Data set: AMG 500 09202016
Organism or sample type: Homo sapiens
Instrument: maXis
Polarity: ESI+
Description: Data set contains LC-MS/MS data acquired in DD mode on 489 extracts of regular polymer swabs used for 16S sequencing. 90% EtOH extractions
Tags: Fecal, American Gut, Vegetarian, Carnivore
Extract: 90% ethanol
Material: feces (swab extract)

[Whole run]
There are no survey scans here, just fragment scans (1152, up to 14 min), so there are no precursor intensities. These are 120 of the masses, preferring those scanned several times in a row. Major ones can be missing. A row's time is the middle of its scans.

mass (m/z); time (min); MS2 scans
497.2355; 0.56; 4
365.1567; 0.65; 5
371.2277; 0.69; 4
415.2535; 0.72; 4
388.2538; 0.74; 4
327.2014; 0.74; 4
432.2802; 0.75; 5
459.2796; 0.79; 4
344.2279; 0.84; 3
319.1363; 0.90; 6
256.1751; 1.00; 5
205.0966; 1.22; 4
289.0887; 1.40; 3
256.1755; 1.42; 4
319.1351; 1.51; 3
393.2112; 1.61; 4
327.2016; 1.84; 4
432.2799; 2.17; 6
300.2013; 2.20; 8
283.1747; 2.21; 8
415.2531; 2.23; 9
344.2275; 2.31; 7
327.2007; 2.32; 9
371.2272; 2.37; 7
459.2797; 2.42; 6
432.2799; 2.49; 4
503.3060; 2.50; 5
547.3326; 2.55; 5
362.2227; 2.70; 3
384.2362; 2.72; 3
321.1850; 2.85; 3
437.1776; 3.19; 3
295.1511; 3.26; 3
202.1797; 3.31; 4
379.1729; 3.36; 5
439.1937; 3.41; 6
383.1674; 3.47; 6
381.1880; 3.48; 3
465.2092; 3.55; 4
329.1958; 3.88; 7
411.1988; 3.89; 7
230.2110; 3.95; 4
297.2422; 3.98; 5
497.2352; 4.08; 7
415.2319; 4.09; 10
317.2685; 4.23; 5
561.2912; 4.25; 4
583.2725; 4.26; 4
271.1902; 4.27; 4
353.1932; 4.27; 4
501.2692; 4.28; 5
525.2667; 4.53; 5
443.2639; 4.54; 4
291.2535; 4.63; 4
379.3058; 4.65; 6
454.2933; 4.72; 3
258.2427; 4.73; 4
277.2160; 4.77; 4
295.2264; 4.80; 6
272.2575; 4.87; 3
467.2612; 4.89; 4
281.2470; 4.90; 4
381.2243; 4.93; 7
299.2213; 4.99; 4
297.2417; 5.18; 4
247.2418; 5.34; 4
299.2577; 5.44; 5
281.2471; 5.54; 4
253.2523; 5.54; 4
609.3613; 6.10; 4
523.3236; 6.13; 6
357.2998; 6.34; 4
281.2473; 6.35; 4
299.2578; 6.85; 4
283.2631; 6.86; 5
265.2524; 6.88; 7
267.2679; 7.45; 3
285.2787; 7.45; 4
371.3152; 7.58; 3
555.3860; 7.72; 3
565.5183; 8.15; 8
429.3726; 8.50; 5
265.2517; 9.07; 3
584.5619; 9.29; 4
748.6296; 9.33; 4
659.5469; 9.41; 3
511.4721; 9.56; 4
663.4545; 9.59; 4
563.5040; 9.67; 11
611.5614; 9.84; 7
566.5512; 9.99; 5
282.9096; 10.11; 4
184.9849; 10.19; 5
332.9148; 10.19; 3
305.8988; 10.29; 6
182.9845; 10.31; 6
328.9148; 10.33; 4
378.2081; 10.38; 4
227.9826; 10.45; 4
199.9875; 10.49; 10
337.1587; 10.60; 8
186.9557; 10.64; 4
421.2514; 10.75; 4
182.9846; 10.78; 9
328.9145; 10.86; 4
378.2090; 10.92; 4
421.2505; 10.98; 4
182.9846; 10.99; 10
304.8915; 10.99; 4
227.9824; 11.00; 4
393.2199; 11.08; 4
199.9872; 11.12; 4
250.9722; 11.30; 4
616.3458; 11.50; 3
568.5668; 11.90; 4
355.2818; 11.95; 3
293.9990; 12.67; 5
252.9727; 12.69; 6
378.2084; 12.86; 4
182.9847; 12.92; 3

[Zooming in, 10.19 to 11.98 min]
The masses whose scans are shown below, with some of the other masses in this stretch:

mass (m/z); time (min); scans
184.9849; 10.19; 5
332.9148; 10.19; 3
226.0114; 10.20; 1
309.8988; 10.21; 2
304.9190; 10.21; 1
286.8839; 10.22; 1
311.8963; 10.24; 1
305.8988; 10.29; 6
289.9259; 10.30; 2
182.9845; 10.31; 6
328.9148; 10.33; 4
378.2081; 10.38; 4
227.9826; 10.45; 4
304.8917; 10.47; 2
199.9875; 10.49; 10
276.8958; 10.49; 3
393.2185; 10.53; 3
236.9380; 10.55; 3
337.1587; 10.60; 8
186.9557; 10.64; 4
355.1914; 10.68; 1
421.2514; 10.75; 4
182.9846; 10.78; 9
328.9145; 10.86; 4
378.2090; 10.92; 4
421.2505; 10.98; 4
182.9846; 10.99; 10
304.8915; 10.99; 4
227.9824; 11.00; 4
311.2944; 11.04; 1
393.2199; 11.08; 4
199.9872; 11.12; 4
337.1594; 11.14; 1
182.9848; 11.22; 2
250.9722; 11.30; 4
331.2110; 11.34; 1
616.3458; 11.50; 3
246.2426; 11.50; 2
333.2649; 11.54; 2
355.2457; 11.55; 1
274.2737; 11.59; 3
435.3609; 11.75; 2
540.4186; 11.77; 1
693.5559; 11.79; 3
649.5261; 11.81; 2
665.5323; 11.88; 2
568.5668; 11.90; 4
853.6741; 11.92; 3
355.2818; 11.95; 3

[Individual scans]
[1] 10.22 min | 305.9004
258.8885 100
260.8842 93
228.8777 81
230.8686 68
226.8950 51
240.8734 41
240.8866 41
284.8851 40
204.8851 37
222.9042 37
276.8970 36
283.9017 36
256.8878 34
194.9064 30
Reads as inorganic or metal-containing ion. Estimated probability 0.65.

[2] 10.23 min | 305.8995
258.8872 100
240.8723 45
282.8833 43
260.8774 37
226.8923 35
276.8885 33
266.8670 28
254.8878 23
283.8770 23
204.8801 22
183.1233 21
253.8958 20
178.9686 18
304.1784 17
Reads as inorganic or metal-containing ion. Estimated probability 0.65.

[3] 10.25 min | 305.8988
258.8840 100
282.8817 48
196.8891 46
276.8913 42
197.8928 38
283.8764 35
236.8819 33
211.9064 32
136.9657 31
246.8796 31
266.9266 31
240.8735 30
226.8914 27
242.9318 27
Reads as inorganic or metal-containing ion. Estimated probability 0.65.

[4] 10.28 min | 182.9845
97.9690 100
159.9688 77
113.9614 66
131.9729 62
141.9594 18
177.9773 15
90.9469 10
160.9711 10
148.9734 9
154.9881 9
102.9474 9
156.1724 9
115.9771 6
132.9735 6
Reads as inorganic or metal-containing ion. Estimated probability 0.80.

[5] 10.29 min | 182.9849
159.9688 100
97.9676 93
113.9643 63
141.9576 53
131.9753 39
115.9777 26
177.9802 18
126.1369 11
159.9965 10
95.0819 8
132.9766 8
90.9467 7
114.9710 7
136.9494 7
Reads as inorganic or metal-containing ion. Estimated probability 0.80.

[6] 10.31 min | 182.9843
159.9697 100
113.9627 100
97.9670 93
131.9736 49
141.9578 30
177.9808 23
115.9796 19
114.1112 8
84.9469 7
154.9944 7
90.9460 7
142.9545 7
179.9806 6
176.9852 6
Reads as inorganic or metal-containing ion. Estimated probability 0.80.

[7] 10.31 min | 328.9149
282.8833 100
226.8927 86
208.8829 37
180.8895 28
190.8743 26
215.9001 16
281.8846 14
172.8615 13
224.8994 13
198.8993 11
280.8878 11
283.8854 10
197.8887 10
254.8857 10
Reads as inorganic or metal-containing ion. Estimated probability 0.80.

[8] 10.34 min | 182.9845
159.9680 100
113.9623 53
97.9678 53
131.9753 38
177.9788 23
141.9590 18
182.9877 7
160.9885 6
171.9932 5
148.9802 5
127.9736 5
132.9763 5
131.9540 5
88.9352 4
Reads as inorganic or metal-containing ion. Estimated probability 0.80.

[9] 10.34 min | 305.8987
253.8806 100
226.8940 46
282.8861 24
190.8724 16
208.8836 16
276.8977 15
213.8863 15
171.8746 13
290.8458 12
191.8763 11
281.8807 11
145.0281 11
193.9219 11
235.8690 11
Reads as inorganic or metal-containing ion. Estimated probability 0.65.

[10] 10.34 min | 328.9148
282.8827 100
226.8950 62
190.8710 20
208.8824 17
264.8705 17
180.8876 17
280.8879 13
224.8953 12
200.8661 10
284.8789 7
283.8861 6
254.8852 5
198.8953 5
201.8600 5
Reads as inorganic or metal-containing ion. Estimated probability 0.80.

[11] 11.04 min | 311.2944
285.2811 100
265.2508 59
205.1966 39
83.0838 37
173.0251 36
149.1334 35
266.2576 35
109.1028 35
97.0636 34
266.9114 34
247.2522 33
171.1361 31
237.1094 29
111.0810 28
Ion formula probably C20H39O2+. Some main peaks are unassigned, so the spectrum may be mixed.

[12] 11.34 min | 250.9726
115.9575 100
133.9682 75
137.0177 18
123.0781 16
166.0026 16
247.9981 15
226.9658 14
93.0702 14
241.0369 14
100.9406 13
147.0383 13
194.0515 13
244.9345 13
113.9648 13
Reads as inorganic or metal-containing ion. This scan alone may not settle the call. Estimated probability 0.78.

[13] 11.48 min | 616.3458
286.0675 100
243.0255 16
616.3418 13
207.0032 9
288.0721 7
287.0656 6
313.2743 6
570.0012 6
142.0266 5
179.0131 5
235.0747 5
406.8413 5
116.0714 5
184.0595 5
Ion C27H55NO12P+, likely [M+H]+ of C27H54NO12P; structure open. This scan alone may not settle the call. Estimated probability 0.73.
Fragment ions: 184.0595 C8H10NO4+; 207.0032 C6H8O6P+; 235.0747 C16H11O2+; 243.0255 C6H12O8P+; 286.0675 C8H17NO8P+; 287.0656 C12H16O6P+; 616.3418 C27H55NO12P+ (precursor)

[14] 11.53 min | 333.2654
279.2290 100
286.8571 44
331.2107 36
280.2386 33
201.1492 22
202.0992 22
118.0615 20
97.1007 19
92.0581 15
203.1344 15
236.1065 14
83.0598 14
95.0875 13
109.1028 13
By mass alone: 97.1007 C7H13+, 83.0598 C4H7N2+.

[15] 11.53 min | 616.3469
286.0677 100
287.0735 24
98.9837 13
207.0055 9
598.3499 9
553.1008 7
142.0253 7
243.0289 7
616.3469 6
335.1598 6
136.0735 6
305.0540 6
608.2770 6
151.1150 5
Ion C27H55NO12P+, likely [M+H]+ of C27H54NO12P; structure open. This scan alone may not settle the call. Estimated probability 0.71.
Fragment ions: 98.9837 H4O4P+; 142.0253 C2H9NO4P+; 286.0677 C8H17NO8P+; 305.0540 C15H14O5P+; 335.1598 C15H28O6P+; 616.3469 C27H55NO12P+ (precursor)

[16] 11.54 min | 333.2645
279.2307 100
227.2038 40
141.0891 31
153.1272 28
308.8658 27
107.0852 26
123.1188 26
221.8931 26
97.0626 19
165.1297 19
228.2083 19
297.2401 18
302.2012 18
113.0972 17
Ion formula probably C18H37O5+. This scan alone may not settle the call. Some main peaks are unassigned, so the spectrum may be mixed.

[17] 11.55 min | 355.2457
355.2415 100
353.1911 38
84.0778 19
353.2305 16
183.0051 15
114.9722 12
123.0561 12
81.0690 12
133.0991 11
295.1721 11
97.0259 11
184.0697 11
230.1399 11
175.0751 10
Ion formula probably C18H36NaO5+. Another ion of the same compound would help confirm this.

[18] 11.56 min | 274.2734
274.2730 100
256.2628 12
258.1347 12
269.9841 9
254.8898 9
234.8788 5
The ion is C16H36NO2+.

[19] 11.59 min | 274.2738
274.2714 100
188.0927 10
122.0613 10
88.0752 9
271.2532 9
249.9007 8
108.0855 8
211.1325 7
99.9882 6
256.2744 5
Ion formula probably C16H36NO2+.

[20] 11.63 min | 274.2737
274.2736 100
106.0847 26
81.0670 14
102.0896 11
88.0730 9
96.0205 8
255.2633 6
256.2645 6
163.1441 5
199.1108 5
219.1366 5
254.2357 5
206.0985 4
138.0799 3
Ion C16H36NO2+, likely [M+H]+ of C16H35NO2; structure open.

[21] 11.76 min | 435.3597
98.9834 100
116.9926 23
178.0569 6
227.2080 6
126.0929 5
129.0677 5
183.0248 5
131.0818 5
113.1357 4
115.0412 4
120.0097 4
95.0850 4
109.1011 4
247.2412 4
[M+H]+ of C24H51O4P; a weak lead is Tris(2-ethylhexyl)phosphate, CCCCC(CC)COP(=O)(OCC(CC)CCCC)OCC(CC)CCCC or something close to it. Estimated probability 0.56. Class: Organic phosphoric acids and derivatives.
Chance of each structure for C24H51O4P [M+H]+: Tris(2-ethylhexyl)phosphate, CCCCC(CC)COP(=O)(OCC(CC)CCCC)OCC(CC)CCCC 36%; didodecyl hydrogen phosphate, CCCCCCCCCCCCOP(=O)(O)OCCCCCCCCCCCC 4%; trioctyl phosphate, CCCCCCCCOP(=O)(OCCCCCCCC)OCCCCCCCC 3%; not listed 57%
Fragment ions: 98.9834 H4O4P+

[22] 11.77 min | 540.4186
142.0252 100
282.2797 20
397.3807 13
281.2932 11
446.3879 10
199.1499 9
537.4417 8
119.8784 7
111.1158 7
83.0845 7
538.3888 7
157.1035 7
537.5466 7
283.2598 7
By mass alone: 111.1158 C8H15+, 83.0845 C6H11+.

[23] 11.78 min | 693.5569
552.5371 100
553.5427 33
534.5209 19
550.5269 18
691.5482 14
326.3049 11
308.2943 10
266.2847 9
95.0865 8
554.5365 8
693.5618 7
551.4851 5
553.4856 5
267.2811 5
Ion C37H78N2O7P+, likely [M+H]+ of C37H77N2O7P; structure open. This scan alone may not settle the call. Estimated probability 0.80.
Fragment ions: 308.2943 C20H38NO+; 534.5209 C35H68NO2+; 551.4851 C30H68N2O4P+

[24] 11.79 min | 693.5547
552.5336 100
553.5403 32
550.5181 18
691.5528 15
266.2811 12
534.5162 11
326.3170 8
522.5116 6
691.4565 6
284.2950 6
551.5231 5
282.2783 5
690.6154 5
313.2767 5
Ion formula probably C37H78N2O7P+. Estimated probability 0.53.
Fragment ions: 282.2783 C18H36NO+; 550.5181 C35H68NO3+; 552.5336 C35H70NO3+

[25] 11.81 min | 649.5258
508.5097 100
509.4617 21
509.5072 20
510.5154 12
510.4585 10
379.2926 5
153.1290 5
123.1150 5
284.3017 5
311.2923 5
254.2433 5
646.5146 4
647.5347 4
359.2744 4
Likely the lipid PE-Cer 33:0;O2 (C35H73N2O6P, [M+H]+). Estimated probability 0.74.
Fragment ions: 311.2923 C20H39O2+

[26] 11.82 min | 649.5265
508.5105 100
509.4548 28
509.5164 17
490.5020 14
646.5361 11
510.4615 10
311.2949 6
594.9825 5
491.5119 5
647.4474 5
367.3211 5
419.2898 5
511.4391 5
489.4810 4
Likely the lipid PE-Cer 33:0;O2 (C35H73N2O6P, [M+H]+). Estimated probability 0.74.
Fragment ions: 419.2898 C22H44O5P+

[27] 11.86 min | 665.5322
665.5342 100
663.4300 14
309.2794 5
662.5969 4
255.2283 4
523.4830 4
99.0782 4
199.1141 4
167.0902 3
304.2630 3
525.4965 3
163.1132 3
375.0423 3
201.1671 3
No annotation.

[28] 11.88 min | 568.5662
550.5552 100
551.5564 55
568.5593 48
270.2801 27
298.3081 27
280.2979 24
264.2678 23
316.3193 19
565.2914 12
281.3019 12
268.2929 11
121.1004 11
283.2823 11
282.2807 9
The ion is C36H74NO3+.

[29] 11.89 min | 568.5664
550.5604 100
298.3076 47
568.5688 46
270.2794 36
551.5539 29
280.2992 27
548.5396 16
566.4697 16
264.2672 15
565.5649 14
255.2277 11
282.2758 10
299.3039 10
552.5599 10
The ion is C36H74NO3+.

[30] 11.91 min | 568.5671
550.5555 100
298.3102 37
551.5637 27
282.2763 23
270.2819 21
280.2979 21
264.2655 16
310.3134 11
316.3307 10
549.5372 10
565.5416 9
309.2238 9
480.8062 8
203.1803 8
Ion formula probably C36H74NO3+.

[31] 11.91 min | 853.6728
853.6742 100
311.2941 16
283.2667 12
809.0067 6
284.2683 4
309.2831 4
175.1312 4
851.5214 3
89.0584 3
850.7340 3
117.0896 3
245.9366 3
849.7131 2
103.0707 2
By mass alone: 89.0584 C4H9O2+. Possible markers: 89.0584 (polyethylene glycol unit).

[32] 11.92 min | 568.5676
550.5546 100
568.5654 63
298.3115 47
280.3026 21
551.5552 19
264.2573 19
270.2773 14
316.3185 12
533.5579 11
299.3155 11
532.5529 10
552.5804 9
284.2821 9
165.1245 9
Ion formula probably C36H74NO3+.

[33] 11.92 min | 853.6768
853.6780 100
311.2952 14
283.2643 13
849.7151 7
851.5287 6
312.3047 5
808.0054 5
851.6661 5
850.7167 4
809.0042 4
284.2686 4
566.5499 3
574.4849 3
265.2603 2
Unknown.

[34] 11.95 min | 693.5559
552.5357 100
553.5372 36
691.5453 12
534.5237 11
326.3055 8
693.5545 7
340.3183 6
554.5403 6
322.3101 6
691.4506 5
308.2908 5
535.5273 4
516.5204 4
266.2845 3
Likely the lipid PE-Cer 35:0;O3 (C37H77N2O7P, [M+H]+). Estimated probability 0.89.
Fragment ions: 340.3183 C21H42NO2+; 693.5545 C37H78N2O7P+ (precursor)

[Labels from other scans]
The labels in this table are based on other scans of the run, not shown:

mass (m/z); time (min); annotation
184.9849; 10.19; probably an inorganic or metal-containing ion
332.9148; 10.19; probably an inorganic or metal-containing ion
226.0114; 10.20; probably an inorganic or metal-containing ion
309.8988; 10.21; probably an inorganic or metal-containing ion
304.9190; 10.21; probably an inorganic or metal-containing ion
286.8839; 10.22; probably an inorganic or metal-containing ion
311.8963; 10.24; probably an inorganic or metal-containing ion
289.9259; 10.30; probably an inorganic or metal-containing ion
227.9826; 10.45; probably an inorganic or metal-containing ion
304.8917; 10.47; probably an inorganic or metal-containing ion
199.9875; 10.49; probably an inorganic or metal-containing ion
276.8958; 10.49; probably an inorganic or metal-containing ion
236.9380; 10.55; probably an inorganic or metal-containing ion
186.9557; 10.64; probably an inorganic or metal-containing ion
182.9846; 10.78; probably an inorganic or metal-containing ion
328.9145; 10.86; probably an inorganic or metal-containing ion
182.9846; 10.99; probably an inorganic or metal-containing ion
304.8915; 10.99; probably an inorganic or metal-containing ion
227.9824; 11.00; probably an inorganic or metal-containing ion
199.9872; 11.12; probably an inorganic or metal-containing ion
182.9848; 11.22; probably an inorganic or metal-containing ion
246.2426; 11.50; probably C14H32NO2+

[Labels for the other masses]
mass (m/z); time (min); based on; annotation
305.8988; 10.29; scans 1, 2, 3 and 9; probably an inorganic or metal-containing ion
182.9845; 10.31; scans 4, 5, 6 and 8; probably an inorganic or metal-containing ion
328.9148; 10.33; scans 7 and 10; probably an inorganic or metal-containing ion
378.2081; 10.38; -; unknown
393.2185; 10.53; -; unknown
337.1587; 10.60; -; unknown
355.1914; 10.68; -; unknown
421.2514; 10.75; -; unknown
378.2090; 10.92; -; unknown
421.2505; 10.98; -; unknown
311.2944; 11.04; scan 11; tentatively C20H39O2+ (the spectrum may be mixed)
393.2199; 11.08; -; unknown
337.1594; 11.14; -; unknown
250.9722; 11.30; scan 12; probably an inorganic or metal-containing ion
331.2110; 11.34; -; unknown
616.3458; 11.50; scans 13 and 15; probably C27H54NO12P [M+H]+
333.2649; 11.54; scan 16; tentatively C18H37O5+ (the spectrum may be mixed)
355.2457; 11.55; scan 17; tentatively C18H36NaO5+
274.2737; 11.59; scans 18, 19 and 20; probably C16H35NO2 [M+H]+
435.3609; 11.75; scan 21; tentatively Tris(2-ethylhexyl)phosphate or an isomer, C24H51O4P [M+H]+, usually a lab contaminant
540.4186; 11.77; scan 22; unknown
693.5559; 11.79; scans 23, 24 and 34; likely PE-Cer 35:0;O3, C37H77N2O7P [M+H]+
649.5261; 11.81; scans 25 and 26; likely PE-Cer 33:0;O2, C35H73N2O6P [M+H]+
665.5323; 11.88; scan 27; unknown
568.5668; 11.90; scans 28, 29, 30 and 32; probably C36H74NO3+
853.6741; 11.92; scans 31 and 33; unknown
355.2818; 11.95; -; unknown